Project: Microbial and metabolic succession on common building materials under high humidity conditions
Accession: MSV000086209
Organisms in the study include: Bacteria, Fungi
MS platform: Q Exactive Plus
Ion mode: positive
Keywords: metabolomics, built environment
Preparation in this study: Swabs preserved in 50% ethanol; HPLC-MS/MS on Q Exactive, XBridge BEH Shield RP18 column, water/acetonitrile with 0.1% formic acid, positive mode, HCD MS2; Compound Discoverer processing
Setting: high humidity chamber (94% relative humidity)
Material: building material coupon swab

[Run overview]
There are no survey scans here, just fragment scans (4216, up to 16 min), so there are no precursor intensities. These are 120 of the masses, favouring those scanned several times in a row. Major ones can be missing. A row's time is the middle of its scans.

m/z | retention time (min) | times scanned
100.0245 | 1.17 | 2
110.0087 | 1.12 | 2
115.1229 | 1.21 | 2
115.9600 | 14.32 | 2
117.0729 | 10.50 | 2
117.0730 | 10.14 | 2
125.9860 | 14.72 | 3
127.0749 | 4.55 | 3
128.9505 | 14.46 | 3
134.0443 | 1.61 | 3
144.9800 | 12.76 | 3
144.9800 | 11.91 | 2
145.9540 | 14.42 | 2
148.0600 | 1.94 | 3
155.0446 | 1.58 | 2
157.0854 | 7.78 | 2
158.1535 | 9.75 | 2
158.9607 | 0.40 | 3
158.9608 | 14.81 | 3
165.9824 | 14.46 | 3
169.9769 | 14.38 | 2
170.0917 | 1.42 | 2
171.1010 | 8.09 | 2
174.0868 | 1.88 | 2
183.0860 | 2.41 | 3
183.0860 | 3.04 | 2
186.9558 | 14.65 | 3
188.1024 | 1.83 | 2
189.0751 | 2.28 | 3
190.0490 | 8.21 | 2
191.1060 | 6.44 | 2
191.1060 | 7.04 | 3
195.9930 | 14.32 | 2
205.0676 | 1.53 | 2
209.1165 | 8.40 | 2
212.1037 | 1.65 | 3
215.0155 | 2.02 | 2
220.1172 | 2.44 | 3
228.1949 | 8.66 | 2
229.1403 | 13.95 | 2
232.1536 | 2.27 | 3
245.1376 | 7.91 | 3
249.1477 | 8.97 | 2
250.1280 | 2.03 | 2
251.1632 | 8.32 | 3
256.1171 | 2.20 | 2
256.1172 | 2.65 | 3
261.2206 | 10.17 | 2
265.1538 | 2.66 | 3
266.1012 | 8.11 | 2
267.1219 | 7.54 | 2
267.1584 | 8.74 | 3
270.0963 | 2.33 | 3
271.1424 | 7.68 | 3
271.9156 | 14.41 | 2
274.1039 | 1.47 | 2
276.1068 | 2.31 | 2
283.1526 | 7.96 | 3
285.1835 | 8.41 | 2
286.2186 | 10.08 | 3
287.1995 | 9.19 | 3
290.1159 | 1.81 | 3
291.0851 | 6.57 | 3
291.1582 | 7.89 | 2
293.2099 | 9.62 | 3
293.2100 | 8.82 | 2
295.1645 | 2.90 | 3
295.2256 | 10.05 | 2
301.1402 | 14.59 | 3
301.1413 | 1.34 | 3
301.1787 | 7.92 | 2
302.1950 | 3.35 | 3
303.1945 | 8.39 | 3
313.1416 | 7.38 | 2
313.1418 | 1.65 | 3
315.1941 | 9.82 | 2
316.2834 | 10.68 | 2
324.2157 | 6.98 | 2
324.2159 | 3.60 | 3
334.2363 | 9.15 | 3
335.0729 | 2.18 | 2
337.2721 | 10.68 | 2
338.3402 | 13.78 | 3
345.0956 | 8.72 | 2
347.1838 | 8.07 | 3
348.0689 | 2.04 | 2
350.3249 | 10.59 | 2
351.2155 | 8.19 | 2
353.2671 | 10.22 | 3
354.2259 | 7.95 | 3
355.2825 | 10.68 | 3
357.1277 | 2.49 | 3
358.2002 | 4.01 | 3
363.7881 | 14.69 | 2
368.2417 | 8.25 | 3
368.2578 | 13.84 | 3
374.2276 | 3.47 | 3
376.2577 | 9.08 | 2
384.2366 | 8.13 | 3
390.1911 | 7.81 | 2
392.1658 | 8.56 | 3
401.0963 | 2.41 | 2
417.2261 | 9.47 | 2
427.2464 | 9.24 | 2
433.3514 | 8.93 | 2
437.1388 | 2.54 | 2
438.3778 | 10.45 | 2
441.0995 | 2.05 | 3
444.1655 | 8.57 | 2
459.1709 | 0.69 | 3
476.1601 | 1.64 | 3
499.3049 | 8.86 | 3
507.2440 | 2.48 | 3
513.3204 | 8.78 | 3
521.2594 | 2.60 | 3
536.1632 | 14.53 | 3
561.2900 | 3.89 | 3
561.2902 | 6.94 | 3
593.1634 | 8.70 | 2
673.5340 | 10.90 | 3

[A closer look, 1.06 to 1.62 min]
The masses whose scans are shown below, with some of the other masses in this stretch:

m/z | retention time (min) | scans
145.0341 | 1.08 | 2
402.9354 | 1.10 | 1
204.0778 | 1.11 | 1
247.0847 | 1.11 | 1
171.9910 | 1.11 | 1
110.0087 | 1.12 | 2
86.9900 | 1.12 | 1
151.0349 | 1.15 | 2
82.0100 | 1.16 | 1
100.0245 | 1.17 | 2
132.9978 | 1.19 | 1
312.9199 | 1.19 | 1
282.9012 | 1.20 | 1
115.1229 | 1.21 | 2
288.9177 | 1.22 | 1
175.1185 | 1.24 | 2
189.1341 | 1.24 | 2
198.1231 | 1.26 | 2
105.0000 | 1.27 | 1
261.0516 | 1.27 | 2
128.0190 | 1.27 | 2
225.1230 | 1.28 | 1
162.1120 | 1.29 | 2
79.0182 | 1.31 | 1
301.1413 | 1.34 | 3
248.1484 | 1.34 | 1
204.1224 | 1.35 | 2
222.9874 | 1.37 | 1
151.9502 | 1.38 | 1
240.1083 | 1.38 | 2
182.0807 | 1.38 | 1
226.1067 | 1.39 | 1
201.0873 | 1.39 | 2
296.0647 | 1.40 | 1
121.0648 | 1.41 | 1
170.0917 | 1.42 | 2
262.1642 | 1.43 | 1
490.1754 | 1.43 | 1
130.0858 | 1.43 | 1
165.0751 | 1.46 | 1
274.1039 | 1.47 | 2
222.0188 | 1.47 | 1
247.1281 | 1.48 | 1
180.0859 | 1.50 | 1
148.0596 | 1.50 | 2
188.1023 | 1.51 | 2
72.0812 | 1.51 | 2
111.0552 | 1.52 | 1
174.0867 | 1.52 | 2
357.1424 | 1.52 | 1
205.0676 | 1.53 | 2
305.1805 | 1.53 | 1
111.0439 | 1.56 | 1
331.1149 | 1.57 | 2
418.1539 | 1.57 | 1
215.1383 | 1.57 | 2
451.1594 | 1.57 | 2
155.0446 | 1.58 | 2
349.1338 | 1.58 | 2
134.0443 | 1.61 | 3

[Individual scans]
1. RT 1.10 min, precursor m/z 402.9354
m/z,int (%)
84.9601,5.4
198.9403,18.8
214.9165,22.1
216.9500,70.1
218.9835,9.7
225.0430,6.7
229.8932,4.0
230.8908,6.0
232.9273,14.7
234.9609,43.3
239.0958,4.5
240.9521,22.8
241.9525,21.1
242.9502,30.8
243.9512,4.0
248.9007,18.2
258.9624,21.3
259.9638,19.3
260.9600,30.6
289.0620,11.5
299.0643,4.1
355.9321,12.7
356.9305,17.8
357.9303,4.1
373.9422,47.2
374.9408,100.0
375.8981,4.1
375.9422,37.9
Likely inorganic or metal-containing ion. Confidence 0.80.

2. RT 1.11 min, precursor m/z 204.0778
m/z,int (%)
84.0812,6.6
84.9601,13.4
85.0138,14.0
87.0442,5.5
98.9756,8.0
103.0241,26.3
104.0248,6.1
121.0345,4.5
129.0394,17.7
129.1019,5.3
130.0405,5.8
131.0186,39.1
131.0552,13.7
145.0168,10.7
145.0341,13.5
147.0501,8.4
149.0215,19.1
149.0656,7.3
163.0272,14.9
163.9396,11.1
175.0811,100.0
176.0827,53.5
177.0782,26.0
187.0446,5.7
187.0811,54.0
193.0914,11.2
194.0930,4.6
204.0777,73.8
Mass differences fit CO to 176.0827. By mass alone: 87.0442 C4H7O2+, 84.0812 C5H10N+.

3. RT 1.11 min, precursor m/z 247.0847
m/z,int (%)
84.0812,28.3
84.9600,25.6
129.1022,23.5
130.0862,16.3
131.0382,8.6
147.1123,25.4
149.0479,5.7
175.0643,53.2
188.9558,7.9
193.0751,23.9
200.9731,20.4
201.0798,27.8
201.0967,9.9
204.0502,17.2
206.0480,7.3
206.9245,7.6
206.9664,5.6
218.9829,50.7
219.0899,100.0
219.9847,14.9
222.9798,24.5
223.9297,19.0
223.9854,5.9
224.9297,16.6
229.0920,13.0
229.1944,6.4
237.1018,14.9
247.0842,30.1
Probably not a sample metabolite as such: calcium adduct ion, CaC9H19O5+. Confidence 0.54.

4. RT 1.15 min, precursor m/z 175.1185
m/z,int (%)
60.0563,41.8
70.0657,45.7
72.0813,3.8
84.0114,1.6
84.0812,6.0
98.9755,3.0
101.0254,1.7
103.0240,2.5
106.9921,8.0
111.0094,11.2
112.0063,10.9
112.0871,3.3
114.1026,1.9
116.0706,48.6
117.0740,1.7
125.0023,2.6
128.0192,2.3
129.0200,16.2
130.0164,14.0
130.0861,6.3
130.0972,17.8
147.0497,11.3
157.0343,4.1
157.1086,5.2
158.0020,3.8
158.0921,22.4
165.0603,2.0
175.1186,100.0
Level 3: C6H14N4O2 | [M+H]+ | Arginine or isomer | N=C(N)NCCCC(N)C(=O)O.
Peak formulas, by exact mass: m/z 175.1186 C6H15N4O2+ (precursor) | m/z 158.0921 C6H12N3O2+ | m/z 157.1086 C6H13N4O+ | m/z 130.0972 C5H12N3O+ | m/z 116.0706 C5H10NO2+ | m/z 114.1026 C5H12N3+ | m/z 112.0871 C5H10N3+ | m/z 72.0813 C4H10N+ | m/z 70.0657 C4H8N+

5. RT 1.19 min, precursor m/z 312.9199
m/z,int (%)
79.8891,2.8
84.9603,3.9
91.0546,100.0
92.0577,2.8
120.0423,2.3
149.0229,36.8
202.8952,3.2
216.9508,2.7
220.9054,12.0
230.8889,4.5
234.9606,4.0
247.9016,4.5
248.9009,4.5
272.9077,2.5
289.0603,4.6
Likely inorganic or metal-containing ion. Confidence 0.80.

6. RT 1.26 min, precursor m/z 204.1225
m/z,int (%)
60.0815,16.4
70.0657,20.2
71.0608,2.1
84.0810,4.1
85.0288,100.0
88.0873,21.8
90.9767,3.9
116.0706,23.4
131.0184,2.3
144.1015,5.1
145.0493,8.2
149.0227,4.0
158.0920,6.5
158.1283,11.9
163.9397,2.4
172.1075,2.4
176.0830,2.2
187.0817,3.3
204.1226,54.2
Ion formula C9H18NO4+; adduct and structure open. Confidence 1.00.
Peak formulas, by exact mass: m/z 204.1226 C9H18NO4+ (precursor) | m/z 145.0493 C6H9O4+ | m/z 144.1015 C7H14NO2+ | m/z 116.0706 C5H10NO2+ | m/z 85.0288 C4H5O2+ | m/z 84.0810 C5H10N+ | m/z 70.0657 C4H8N+ | m/z 60.0815 C3H10N+

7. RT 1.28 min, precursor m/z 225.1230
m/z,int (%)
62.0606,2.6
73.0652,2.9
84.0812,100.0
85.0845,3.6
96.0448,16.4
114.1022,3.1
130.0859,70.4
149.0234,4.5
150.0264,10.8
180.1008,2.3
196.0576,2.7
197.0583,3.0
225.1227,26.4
Ion formula C11H17N2O3+; adduct and structure open. Confidence 1.00. Class: Carboxylic acids and derivatives.
Peak formulas, by exact mass: m/z 225.1227 C11H17N2O3+ (precursor) | m/z 130.0859 C6H12NO2+ | m/z 96.0448 C5H6NO+ | m/z 84.0812 C5H10N+

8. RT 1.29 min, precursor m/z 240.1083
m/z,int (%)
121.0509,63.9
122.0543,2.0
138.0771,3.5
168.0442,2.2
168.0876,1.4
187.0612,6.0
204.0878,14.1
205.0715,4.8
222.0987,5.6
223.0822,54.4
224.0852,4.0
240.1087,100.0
C9H14N5O3+; most likely C9H13N5O3 as [M+H]+. No structure assigned. Confidence 0.98. Class: Imidazopyrimidines.
Peak formulas, by exact mass: m/z 240.1087 C9H14N5O3+ (precursor) | m/z 223.0822 C9H11N4O3+ | m/z 222.0987 C9H12N5O2+ | m/z 205.0715 C9H9N4O2+ | m/z 204.0878 C9H10N5O+ | m/z 187.0612 C9H7N4O+ | m/z 138.0771 C5H8N5+ | m/z 121.0509 C5H5N4+

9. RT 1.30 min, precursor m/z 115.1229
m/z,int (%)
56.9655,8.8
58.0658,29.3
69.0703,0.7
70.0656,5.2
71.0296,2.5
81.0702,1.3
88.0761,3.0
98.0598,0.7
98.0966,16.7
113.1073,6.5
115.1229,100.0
Ion formula C6H15N2+; adduct and structure open. Confidence 1.00.
Peak formulas, by exact mass: m/z 115.1229 C6H15N2+ (precursor) | m/z 98.0966 C6H12N+ | m/z 70.0656 C4H8N+ | m/z 58.0658 C3H8N+

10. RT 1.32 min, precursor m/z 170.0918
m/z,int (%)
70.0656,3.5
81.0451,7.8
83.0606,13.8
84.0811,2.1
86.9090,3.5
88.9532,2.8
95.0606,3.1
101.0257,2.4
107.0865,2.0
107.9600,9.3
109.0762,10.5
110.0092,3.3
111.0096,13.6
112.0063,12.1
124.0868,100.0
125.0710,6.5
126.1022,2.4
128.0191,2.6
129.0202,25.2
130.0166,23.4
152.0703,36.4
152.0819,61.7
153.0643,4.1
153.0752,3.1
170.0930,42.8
C7H12N3O2+; most likely C7H11N3O2 as [M+H]+. No structure assigned. Confidence 0.97.
Peak formulas, by exact mass: m/z 170.0930 C7H12N3O2+ (precursor) | m/z 152.0819 C7H10N3O+ | m/z 125.0710 C6H9N2O+ | m/z 124.0868 C6H10N3+ | m/z 109.0762 C6H9N2+ | m/z 83.0606 C4H7N2+ | m/z 81.0451 C4H5N2+

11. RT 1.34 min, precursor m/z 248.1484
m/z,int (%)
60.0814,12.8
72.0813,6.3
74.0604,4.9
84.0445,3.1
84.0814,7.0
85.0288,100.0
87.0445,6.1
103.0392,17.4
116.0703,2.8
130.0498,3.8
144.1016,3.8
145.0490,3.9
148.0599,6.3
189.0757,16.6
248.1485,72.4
CAR 4:0;O, C11H21NO5, [M+H]+; acylcarnitine by its class-specific fragments.
Peak formulas, by exact mass: m/z 248.1485 C11H22NO5+ (precursor) | m/z 189.0757 C8H13O5+ | m/z 148.0599 C5H10NO4+ | m/z 103.0392 C4H7O3+ | m/z 87.0445 C4H7O2+ | m/z 85.0288 C4H5O2+ | m/z 84.0814 C5H10N+ | m/z 74.0604 C3H8NO+ | m/z 72.0813 C4H10N+ | m/z 60.0814 C3H10N+

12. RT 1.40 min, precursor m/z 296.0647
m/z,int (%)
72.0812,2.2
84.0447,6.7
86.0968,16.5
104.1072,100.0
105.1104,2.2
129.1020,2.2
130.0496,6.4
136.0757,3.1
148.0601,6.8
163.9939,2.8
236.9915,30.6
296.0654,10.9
Best structure, with high confidence: Glycero-3-phosphocholine, C[N+](C)(C)CCOP(=O)([O-])OCC(O)CO (C8H20NO6P, [M+K]+). Confidence 0.93.
Peak formulas, by exact mass: m/z 296.0654 C8H20KNO6P+ (precursor) | m/z 236.9915 C5H11KO6P+ (piece *CCOP(=O)([O-])OCC(O)CO) | m/z 130.0496 C5H8NO3+ | m/z 104.1072 C5H14NO+ choline | m/z 86.0968 C5H12N+ | m/z 84.0447 C4H6NO+
Structure candidates for C8H20NO6P [M+K]+, most likely first: Glycero-3-phosphocholine, C[N+](C)(C)CCOP(=O)([O-])OCC(O)CO, p=0.93 | other, p=0.07

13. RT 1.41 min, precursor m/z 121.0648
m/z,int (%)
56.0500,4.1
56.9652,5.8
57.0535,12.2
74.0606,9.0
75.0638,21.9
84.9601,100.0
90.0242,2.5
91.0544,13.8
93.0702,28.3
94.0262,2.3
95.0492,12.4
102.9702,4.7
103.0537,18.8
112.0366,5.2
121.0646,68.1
Ion formula C8H9O+; adduct and structure open.

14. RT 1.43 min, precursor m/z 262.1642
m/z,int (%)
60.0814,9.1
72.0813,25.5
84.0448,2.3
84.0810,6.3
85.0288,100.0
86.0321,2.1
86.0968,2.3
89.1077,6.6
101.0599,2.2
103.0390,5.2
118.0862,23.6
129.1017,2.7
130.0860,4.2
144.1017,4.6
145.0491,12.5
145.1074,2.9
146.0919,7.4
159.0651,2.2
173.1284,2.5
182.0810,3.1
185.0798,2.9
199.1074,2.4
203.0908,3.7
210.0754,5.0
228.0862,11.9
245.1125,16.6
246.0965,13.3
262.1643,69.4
acylcarnitine; CAR 5:0;O; C12H23NO5; [M+H]+.
Peak formulas, by exact mass: m/z 262.1643 C12H24NO5+ (precursor) | m/z 145.0491 C6H9O4+ | m/z 144.1017 C7H14NO2+ | m/z 130.0860 C6H12NO2+ | m/z 118.0862 C5H12NO2+ | m/z 103.0390 C4H7O3+ | m/z 85.0288 C4H5O2+ | m/z 84.0810 C5H10N+ | m/z 72.0813 C4H10N+ | m/z 60.0814 C3H10N+

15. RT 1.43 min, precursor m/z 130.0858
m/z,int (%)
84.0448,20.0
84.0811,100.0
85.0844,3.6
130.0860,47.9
C6H12NO2+; most likely C6H11NO2 as [M+H]+. No structure assigned. Confidence 0.99. Class: Carboxylic acids and derivatives.
Peak formulas, by exact mass: m/z 130.0860 C6H12NO2+ (precursor) | m/z 84.0811 C5H10N+ | m/z 84.0448 C4H6NO+
Structure candidates for C6H11NO2 [M+H]+, most likely first: Pipecolic acid, O=C(O)C1CCCCN1, p=0.35 | other, p=0.65

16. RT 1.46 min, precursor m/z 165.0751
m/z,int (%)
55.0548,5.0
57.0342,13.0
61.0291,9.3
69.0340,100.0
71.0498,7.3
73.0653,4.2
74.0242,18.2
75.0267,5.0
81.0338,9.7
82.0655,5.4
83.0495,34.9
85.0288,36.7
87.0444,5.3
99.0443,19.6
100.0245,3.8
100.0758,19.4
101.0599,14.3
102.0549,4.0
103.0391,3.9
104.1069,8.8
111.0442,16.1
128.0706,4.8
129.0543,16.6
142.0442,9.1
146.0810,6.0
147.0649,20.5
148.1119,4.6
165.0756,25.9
Ion formula C6H13O5+; adduct and structure open. Confidence 1.00.
Peak formulas, by exact mass: m/z 165.0756 C6H13O5+ (precursor) | m/z 147.0649 C6H11O4+ | m/z 129.0543 C6H9O3+ | m/z 111.0442 C6H7O2+ | m/z 101.0599 C5H9O2+ | m/z 99.0443 C5H7O2+ | m/z 87.0444 C4H7O2+ | m/z 85.0288 C4H5O2+ | m/z 83.0495 C5H7O+ | m/z 81.0338 C5H5O+ | m/z 73.0653 C4H9O+ | m/z 71.0498 C4H7O+ | m/z 69.0340 C4H5O+ | m/z 61.0291 C2H5O2+ | m/z 57.0342 C3H5O+ | m/z 55.0548 C4H7+

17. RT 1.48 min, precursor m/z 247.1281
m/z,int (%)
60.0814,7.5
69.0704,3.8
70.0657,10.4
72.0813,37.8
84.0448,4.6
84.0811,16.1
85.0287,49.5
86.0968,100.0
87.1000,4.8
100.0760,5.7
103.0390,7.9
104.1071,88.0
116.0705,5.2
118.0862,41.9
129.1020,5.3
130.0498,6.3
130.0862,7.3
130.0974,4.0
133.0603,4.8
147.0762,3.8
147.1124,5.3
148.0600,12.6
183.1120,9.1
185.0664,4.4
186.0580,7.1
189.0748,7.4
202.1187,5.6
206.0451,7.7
C10H19N2O5+; most likely C10H18N2O5 as [M+H]+. No structure assigned. Confidence 0.99. Class: Carboxylic acids and derivatives.
Peak formulas, by exact mass: m/z 189.0748 C8H13O5+ | m/z 183.1120 C9H15N2O2+ | m/z 148.0600 C5H10NO4+ | m/z 147.1124 C6H15N2O2+ | m/z 133.0603 C4H9N2O3+ | m/z 130.0862 C6H12NO2+ | m/z 130.0498 C5H8NO3+ | m/z 129.1020 C6H13N2O+ | m/z 118.0862 C5H12NO2+ | m/z 116.0705 C5H10NO2+ | m/z 104.1071 C5H14NO+ | m/z 103.0390 C4H7O3+ | m/z 100.0760 C5H10NO+ | m/z 86.0968 C5H12N+ | m/z 85.0287 C4H5O2+ | m/z 84.0811 C5H10N+ | m/z 84.0448 C4H6NO+ | m/z 72.0813 C4H10N+ | m/z 70.0657 C4H8N+ | m/z 60.0814 C3H10N+

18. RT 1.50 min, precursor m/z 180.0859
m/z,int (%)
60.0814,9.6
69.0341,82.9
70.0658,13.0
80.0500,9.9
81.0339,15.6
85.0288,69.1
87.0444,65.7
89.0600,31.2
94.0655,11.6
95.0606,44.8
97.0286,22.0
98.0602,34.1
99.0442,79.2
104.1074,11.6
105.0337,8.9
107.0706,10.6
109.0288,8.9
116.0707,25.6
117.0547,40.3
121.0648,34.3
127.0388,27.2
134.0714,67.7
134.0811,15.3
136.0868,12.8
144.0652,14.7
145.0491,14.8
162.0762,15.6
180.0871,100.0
Ion formula C6H14NO5+; adduct and structure open. Confidence 1.00.
Peak formulas, by exact mass: m/z 180.0871 C6H14NO5+ (precursor) | m/z 162.0762 C6H12NO4+ | m/z 145.0491 C6H9O4+ | m/z 144.0652 C6H10NO3+ | m/z 134.0811 C5H12NO3+ | m/z 127.0388 C6H7O3+ | m/z 117.0547 C5H9O3+ | m/z 116.0707 C5H10NO2+ | m/z 109.0288 C6H5O2+ | m/z 107.0706 C4H11O3+ | m/z 99.0442 C5H7O2+ | m/z 98.0602 C5H8NO+ | m/z 97.0286 C5H5O2+ | m/z 89.0600 C4H9O2+ | m/z 87.0444 C4H7O2+ | m/z 85.0288 C4H5O2+ | m/z 81.0339 C5H5O+ | m/z 80.0500 C5H6N+ | m/z 70.0658 C4H8N+ | m/z 69.0341 C4H5O+ | m/z 60.0814 C3H10N+
Structure candidates, most likely first: 1,6-anhydro-b-glucose, OC1C2COC(O2)C(O)C1O as [M+NH4]+, p=0.17 | 2-amino-6-(hydroxymethyl)oxane-3,4,5-triol, NC1OC(CO)C(O)C(O)C1O as [M+H]+, p=0.05 | other, p=0.78

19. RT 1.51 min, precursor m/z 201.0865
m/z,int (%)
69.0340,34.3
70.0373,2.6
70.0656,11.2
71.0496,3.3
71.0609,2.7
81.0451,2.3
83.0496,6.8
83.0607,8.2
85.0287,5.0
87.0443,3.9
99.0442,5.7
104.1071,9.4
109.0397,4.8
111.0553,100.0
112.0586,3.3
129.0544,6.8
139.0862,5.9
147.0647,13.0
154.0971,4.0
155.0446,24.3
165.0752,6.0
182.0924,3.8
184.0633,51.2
Best ion formula, uncertain: C8H13N2O4+. Confidence 0.66.
Peak formulas, by exact mass: m/z 155.0446 C6H7N2O3+ | m/z 147.0647 C6H11O4+ | m/z 139.0862 C7H11N2O+ | m/z 129.0544 C6H9O3+ | m/z 111.0553 C5H7N2O+ | m/z 109.0397 C5H5N2O+ | m/z 99.0442 C5H7O2+ | m/z 85.0287 C4H5O2+ | m/z 83.0607 C4H7N2+ | m/z 83.0496 C5H7O+ | m/z 70.0656 C4H8N+ | m/z 69.0340 C4H5O+

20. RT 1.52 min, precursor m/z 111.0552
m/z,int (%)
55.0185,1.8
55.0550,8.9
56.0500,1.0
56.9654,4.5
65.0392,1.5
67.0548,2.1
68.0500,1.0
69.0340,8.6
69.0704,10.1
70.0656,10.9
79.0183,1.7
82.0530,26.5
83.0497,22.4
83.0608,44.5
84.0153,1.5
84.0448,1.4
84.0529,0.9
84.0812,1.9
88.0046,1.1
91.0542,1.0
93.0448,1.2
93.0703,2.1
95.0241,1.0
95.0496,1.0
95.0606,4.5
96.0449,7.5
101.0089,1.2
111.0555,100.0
[M+H]+ of C5H6N2O; best candidate, uncertain: Imidazole-4-acetaldehyde, O=CCc1c[nH]cn1. Confidence 0.69.
Peak formulas, by exact mass: m/z 111.0555 C5H7N2O+ (precursor) | m/z 83.0608 C4H7N2+ | m/z 69.0340 C4H5O+ | m/z 55.0550 C4H7+
Structure candidates for C5H6N2O [M+H]+, most likely first: Imidazole-4-acetaldehyde, O=CCc1c[nH]cn1, p=0.69 | 1,2-dihydropyrazine-2-carbaldehyde, O=CC1C=NC=CN1, p=0.04 | other, p=0.27

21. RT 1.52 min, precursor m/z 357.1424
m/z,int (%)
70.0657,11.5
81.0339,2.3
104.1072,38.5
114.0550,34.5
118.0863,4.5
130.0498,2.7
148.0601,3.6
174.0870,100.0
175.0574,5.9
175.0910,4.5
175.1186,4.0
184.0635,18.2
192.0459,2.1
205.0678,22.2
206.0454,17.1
By mass alone: 174.0870 C6H12N3O3+, 114.0550 C5H8NO2+, 104.1072 C5H14NO+, 70.0657 C4H8N+.

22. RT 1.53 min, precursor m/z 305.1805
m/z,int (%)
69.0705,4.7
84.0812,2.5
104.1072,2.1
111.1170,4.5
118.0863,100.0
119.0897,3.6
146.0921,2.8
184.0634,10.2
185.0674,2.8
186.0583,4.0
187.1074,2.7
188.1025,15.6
Candidate ion formulas, none certain: C12H25N4O5+, score 0.67. Top candidate: [M+H]+ of C12H24N4O5. Under C12H25N4O5+: fragments: 188.1025 C7H14N3O3+, 118.0863 C5H12NO2+, 111.1170 C8H15+, 69.0705 C5H9+.

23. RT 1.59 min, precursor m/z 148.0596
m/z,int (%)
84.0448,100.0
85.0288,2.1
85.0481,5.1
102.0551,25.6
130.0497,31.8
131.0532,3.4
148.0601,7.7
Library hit: glutamic acid; C5H9NO4; [M+H]+; NC(CCC(=O)O)C(=O)O. Class: Organic acids and derivatives > Carboxylic acids and derivatives.
Peak formulas, by exact mass: m/z 148.0601 C5H10NO4+ (precursor) | m/z 130.0497 C5H8NO3+ | m/z 102.0551 C4H8NO2+ | m/z 85.0288 C4H5O2+ | m/z 84.0448 C4H6NO+

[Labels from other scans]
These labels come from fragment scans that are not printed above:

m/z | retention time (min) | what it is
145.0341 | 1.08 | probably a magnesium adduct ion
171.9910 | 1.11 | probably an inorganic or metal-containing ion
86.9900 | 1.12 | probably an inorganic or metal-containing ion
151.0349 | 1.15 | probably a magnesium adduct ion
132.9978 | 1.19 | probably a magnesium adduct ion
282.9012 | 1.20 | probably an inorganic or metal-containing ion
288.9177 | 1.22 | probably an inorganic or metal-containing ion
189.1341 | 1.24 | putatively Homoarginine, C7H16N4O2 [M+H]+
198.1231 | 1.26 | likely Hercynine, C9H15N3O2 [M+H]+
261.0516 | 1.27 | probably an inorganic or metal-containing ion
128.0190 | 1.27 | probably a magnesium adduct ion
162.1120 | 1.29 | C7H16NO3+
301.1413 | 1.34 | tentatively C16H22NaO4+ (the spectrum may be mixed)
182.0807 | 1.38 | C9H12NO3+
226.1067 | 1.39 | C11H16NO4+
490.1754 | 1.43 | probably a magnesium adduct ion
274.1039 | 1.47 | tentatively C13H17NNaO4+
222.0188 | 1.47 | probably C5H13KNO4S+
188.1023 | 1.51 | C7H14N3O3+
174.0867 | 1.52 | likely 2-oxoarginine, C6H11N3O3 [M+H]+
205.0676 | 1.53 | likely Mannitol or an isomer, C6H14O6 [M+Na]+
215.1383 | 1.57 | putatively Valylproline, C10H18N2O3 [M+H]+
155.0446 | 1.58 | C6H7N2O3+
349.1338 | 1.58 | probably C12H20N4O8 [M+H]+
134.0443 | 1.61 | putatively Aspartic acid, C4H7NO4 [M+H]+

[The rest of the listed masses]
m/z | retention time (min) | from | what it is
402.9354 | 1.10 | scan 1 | probably an inorganic or metal-containing ion
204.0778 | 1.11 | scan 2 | not assigned
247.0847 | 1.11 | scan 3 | probably a calcium adduct ion
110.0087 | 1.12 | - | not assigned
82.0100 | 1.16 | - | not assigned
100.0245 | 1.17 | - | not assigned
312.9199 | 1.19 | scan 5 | probably an inorganic or metal-containing ion
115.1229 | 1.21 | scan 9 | C6H15N2+
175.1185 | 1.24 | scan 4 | tentatively Arginine or an isomer, C6H14N4O2 [M+H]+
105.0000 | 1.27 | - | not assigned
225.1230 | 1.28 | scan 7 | C11H17N2O3+
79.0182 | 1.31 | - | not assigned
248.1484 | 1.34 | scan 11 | CAR 4:0;O, C11H21NO5 [M+H]+
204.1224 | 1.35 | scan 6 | C9H18NO4+
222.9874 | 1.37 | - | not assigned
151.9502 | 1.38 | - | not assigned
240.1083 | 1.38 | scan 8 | probably C9H13N5O3 [M+H]+
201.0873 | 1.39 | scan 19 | tentatively C8H13N2O4+
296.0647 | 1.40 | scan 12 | Glycero-3-phosphocholine, C8H20NO6P [M+K]+
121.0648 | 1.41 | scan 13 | probably C8H9O+
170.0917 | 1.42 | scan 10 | probably C7H11N3O2 [M+H]+
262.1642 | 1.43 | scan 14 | CAR 5:0;O, C12H23NO5 [M+H]+
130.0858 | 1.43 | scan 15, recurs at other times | probably C6H11NO2 [M+H]+ (perhaps background, or a peak's tail)
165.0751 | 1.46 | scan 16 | C6H13O5+
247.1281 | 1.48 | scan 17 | probably C10H18N2O5 [M+H]+
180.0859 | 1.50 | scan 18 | C6H14NO5+
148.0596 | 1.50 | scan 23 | putatively glutamic acid, C5H9NO4 [M+H]+
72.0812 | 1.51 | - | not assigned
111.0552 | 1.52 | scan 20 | tentatively Imidazole-4-acetaldehyde, C5H6N2O [M+H]+
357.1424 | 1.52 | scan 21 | not assigned
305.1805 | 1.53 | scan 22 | not assigned
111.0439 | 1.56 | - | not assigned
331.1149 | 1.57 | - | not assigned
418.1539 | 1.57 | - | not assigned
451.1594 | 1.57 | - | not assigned